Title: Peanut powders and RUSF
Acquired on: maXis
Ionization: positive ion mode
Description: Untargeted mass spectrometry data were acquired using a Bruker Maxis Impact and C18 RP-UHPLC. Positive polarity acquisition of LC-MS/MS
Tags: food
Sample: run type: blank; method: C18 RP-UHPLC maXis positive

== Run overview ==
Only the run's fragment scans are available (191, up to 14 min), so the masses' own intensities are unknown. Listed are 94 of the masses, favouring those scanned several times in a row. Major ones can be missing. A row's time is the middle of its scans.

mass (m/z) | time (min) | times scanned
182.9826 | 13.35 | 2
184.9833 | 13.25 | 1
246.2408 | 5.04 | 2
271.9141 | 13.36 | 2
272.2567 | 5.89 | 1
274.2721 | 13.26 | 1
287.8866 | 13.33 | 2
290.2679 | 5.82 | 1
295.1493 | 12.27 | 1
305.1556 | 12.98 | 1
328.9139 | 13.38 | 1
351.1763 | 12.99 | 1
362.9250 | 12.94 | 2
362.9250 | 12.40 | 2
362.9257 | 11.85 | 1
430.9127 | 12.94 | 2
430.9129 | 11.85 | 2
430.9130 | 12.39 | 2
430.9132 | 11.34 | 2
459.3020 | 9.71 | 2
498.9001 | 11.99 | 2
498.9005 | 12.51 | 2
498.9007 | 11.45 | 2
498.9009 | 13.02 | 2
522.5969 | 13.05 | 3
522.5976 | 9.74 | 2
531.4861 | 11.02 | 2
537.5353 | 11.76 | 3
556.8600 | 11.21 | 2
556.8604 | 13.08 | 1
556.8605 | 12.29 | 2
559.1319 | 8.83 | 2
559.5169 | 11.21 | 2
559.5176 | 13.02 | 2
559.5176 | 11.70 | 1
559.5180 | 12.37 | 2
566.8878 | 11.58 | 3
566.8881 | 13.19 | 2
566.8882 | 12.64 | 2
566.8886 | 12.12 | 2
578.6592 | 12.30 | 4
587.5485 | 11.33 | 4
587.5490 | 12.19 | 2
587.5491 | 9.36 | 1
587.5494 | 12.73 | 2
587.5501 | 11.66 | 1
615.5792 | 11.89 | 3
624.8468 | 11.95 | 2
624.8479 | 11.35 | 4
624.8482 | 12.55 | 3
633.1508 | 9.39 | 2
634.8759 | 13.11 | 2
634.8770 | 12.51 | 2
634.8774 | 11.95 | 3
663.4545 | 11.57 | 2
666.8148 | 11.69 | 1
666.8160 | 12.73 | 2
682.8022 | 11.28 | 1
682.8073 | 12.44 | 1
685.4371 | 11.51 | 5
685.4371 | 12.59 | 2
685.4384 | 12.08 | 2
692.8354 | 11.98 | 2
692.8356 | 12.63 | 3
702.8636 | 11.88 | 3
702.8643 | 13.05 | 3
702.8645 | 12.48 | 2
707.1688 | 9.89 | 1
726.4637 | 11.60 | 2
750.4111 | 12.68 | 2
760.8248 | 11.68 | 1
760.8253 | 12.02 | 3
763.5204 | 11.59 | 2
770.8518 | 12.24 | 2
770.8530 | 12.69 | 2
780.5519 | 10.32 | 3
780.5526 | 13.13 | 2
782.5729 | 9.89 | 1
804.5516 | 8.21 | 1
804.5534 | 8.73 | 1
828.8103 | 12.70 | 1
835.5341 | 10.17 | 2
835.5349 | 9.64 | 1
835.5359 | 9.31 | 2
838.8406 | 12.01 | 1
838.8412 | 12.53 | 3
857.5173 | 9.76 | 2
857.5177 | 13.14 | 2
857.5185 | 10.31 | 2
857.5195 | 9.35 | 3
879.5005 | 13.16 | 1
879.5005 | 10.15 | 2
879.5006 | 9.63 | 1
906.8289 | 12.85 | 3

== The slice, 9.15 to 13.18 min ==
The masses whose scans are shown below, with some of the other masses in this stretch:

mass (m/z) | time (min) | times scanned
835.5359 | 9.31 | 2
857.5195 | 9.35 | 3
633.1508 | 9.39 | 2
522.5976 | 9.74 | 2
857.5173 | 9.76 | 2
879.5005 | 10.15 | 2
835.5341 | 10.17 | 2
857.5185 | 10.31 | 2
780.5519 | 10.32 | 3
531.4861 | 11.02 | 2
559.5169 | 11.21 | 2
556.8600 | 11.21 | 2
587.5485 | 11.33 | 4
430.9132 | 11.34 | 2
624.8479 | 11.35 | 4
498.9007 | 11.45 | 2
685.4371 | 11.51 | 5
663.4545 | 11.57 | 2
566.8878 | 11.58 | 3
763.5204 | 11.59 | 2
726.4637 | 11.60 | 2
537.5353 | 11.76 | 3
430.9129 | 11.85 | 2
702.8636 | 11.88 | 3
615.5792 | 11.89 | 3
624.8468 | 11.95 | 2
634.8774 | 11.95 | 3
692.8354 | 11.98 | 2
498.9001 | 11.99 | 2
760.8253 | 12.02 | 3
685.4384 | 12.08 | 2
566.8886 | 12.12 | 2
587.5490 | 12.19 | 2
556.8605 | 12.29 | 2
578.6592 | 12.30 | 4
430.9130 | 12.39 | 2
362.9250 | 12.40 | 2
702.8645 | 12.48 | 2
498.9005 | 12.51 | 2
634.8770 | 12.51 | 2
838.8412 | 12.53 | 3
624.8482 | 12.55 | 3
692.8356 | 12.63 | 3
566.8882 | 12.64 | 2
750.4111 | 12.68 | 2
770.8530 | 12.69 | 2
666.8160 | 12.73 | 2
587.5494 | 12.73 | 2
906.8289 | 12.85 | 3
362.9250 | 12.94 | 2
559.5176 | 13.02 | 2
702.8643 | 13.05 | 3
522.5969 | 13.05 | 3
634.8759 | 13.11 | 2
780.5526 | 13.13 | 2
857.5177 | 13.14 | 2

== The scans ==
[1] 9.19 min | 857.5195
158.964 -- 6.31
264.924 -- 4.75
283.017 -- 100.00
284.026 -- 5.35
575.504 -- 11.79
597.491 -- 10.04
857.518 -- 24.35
Likely formula C43H79O13P ([M+Na]+, ion C43H79NaO13P+). Confidence 0.97.
Assigned peaks: 283.017: C6H13NaO9P+; 575.504: C37H67O4+; 597.491: C39H65O4+; 857.518: C43H79NaO13P+ (precursor)

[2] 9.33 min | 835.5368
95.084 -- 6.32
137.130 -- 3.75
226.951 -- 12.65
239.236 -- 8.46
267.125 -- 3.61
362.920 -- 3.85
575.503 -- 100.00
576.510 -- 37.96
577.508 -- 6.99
Appears at about the same time as scan 1, and together they fit one molecule, C43H79O13P, as [M+Na]+ there and [M+H]+ here. The ion is then C43H80O13P+.
Assigned peaks: 239.236: C16H31O+; 575.503: C37H67O4+; 576.510: C37H68O4+•

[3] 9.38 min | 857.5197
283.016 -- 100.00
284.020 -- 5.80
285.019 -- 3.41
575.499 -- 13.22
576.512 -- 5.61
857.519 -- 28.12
Likely formula C43H79O13P ([M+Na]+, ion C43H79NaO13P+). Confidence 0.98.

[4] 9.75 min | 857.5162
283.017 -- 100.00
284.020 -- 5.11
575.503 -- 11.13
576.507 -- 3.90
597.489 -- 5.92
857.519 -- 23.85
Likely formula C43H79O13P ([M+Na]+, ion C43H79NaO13P+). Confidence 0.99.
Assigned peaks: 283.017: C6H13NaO9P+; 597.489: C39H65O4+; 857.519: C43H79NaO13P+ (precursor)

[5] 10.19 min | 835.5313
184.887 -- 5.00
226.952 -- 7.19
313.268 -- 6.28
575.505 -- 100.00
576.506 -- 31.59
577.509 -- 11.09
Likely formula C43H79O13P ([M+H]+, ion C43H80O13P+). Confidence 0.91.
Assigned peaks: 575.505: C37H67O4+

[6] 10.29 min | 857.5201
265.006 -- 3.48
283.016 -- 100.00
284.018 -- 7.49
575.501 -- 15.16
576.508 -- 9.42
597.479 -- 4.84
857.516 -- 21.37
Likely formula C43H79O13P ([M+Na]+, ion C43H79NaO13P+). Confidence 0.99.

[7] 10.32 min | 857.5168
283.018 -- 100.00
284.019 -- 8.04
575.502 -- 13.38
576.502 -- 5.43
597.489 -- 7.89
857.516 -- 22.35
Likely formula C43H79O13P ([M+Na]+, ion C43H79NaO13P+). Confidence 0.99.
Assigned peaks: 283.018: C6H13NaO9P+; 597.489: C39H65O4+; 857.516: C43H79NaO13P+ (precursor)

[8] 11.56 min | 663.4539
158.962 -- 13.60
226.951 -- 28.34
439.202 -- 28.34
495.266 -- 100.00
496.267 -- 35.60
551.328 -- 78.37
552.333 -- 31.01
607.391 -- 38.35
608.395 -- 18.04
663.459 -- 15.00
Neutral formula C42H63O4P ([M+H]+); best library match Tris(2,4-di-tert-butylphenyl)phosphate, SMILES CC(C)(C)c1ccc(OP(=O)(Oc2ccc(C(C)(C)C)cc2C(C)(C)C)Oc2ccc(C(C)(C)C)cc2C(C)(C)C)c(C(C)(C)C)c1.
Assigned peaks: 439.202: C26H32O4P+; 495.266: C30H40O4P+; 551.328: C34H48O4P+; 607.391: C38H56O4P+ (C4H8 lost); 663.459: C42H64O4P+ (precursor)

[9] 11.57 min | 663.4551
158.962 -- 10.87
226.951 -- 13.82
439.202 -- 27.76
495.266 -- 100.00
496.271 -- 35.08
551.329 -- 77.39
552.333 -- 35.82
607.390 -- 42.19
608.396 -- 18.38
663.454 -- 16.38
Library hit: Tris(2,4-di-tert-butylphenyl)phosphate; C42H63O4P; [M+H]+; c1(C(C)(C)C)ccc(OP(=O)(Oc2ccc(C(C)(C)C)cc2C(C)(C)C)Oc2ccc(C(C)(C)C)cc2C(C)(C)C)c(C(C)(C)C)c1.
Assigned peaks: 439.202: C26H32O4P+; 495.266: C30H40O4P+; 551.329: C34H48O4P+; 607.390: C38H56O4P+ (C4H8 lost); 663.454: C42H64O4P+ (precursor)

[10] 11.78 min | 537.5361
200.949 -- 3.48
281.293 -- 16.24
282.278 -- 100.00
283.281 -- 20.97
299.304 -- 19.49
[M+H]+ of C34H68N2O2; a weak lead is N-[2-(hexadecanoylamino)ethyl]hexadecanamide, CCCCCCCCCCCCCCCC(=O)NCCNC(=O)CCCCCCCCCCCCCCC or something close to it. Confidence 0.68.
Assigned peaks: 281.293: C18H37N2+; 282.278: C18H36NO+; 299.304: C18H39N2O+

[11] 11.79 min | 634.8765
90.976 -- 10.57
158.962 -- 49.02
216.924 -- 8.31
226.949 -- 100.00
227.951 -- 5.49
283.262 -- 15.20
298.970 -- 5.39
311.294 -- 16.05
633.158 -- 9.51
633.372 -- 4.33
Reads as salt cluster ion. Confidence 0.80.

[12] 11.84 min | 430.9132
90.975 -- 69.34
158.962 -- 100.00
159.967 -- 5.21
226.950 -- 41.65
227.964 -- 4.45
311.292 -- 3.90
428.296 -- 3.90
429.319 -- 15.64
Reads as salt cluster ion. Confidence 0.80.

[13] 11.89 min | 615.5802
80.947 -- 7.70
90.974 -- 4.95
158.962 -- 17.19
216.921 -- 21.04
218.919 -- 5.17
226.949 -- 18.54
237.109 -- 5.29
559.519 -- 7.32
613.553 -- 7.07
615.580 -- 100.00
Reads as inorganic or metal-containing ion. Confidence 0.80.

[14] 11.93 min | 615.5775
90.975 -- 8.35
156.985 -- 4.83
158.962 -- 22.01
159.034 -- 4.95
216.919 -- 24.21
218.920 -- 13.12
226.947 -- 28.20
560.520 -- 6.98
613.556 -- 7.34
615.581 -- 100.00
Reads as inorganic or metal-containing ion. Confidence 0.80.

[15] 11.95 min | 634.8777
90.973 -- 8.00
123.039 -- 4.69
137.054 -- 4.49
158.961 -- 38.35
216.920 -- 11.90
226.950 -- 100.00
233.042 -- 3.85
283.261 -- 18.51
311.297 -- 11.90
Reads as salt cluster ion. Confidence 0.80.

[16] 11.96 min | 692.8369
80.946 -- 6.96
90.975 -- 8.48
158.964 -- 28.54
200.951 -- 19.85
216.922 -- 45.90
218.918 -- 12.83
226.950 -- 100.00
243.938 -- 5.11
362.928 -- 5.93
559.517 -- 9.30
Reads as inorganic or metal-containing ion. Confidence 0.80.

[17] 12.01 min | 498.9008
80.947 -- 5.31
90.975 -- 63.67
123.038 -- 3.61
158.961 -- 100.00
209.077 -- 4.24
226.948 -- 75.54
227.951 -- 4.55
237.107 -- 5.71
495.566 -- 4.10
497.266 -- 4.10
Reads as salt cluster ion. Confidence 0.96.

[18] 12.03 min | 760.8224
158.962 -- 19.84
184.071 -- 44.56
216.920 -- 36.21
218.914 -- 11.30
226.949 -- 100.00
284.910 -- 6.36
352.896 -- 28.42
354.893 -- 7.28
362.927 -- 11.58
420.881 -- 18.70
Reads as salt cluster ion (C10H10O20ClNa12+). Confidence 0.61.

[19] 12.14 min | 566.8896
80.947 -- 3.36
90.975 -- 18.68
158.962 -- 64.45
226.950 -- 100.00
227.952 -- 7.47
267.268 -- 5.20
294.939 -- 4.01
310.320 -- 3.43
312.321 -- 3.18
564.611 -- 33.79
Reads as salt cluster ion. Confidence 0.80.

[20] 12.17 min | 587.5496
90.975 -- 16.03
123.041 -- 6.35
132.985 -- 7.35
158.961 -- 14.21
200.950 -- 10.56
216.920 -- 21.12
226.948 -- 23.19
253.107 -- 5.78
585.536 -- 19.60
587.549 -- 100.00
Reads as inorganic or metal-containing ion. Confidence 0.80.

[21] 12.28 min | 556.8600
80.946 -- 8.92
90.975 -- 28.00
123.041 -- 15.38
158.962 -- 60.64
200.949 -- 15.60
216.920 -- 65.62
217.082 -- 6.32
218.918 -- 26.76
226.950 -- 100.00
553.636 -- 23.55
Reads as inorganic or metal-containing ion. Confidence 0.80.

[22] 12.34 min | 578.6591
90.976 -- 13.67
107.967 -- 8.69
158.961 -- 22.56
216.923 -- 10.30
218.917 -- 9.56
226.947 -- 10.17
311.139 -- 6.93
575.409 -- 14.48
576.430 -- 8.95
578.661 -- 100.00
Reads as inorganic or metal-containing ion. Confidence 0.80.

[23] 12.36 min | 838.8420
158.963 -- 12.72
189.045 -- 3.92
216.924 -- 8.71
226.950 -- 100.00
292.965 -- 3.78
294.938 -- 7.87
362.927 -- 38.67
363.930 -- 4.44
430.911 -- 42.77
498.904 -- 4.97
Reads as salt cluster ion. Confidence 0.89.

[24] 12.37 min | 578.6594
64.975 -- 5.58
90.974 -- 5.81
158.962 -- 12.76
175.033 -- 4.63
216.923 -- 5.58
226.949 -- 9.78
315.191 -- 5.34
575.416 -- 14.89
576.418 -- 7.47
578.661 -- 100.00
Reads as inorganic or metal-containing ion. A better scan would help confirm this. Confidence 0.78.

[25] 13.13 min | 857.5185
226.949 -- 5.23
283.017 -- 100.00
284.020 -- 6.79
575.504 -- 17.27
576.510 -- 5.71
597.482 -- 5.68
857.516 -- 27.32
Likely formula C43H79O13P ([M+Na]+, ion C43H79NaO13P+). Confidence 0.98.
Assigned peaks: 283.017: C6H13NaO9P+; 857.516: C43H79NaO13P+ (precursor)

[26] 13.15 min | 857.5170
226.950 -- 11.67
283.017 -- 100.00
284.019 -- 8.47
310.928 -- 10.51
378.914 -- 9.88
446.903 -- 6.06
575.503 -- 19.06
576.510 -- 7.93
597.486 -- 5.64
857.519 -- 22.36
Likely formula C43H79O13P ([M+Na]+, ion C43H79NaO13P+). Confidence 0.94.
Assigned peaks: 283.017: C6H13NaO9P+; 857.519: C43H79NaO13P+ (precursor)

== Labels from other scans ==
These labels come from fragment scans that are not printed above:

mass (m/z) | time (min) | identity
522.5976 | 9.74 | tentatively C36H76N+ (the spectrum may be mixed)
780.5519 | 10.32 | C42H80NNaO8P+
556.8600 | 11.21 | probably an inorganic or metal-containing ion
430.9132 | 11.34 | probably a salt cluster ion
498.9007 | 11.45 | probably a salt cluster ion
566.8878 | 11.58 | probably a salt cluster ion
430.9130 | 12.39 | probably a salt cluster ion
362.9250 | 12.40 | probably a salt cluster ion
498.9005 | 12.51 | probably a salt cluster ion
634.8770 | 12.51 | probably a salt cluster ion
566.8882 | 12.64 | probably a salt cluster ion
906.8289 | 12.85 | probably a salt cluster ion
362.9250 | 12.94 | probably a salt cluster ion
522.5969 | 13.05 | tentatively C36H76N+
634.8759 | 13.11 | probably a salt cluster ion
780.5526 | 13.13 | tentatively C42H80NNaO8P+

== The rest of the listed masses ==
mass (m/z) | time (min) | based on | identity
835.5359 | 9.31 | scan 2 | probably C43H79O13P [M+H]+
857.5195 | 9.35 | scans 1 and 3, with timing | probably [M+Na]+ of the molecule that gives 835.5359 (C43H79O13P)
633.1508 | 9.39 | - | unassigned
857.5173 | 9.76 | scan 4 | probably C43H79O13P [M+Na]+
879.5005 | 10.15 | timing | probably [M+2Na-H]+ of the molecule that gives 835.5341 (C43H79O13P)
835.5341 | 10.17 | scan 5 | probably C43H79O13P [M+H]+
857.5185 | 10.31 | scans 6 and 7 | probably C43H79O13P [M+Na]+
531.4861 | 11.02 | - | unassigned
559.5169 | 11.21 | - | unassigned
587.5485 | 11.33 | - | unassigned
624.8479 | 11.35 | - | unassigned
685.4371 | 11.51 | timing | probably [M+Na]+ of the molecule that gives 663.4545 (putatively Tris(2,4-di-tert-butylphenyl)phosphate), usually a lab contaminant
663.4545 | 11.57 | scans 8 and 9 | putatively Tris(2,4-di-tert-butylphenyl)phosphate, C42H63O4P [M+H]+, usually a lab contaminant
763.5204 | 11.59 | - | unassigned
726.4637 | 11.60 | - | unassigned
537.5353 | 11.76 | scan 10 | tentatively N-[2-(hexadecanoylamino)ethyl]hexadecanamide or an isomer, C34H68N2O2 [M+H]+, usually a lab contaminant
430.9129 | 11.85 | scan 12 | probably a salt cluster ion
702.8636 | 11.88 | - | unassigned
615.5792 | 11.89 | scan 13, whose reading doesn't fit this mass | unassigned
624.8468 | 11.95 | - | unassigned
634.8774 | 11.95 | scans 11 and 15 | probably a salt cluster ion
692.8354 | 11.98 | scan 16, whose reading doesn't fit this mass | unassigned
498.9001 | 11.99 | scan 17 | probably a salt cluster ion
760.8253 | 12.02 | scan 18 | probably a salt cluster ion
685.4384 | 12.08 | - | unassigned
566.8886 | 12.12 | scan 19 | probably a salt cluster ion
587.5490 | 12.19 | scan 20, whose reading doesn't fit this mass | unassigned
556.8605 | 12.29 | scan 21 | probably an inorganic or metal-containing ion
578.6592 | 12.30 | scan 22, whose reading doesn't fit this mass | unassigned
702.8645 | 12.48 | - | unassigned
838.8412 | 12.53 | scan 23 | probably a salt cluster ion
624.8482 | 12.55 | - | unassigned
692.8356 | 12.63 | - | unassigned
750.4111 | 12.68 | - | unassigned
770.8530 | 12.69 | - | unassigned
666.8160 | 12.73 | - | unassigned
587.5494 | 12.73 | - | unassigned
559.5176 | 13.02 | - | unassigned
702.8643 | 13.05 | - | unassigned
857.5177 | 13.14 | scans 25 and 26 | probably C43H79O13P [M+Na]+

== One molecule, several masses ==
- At 9.31 min, 2 masses probably come from one molecule, C43H79O13P: 835.5359 [M+H]+ and 857.5195 [M+Na]+.
- At 10.17 min, 2 masses probably come from one molecule, C43H79O13P: 835.5341 [M+H]+ and 879.5005 [M+2Na-H]+.
- At 11.57 min, 2 masses probably come from one molecule, putatively Tris(2,4-di-tert-butylphenyl)phosphate (C42H63O4P), usually a lab contaminant: 663.4545 [M+H]+ and 685.4371 [M+Na]+.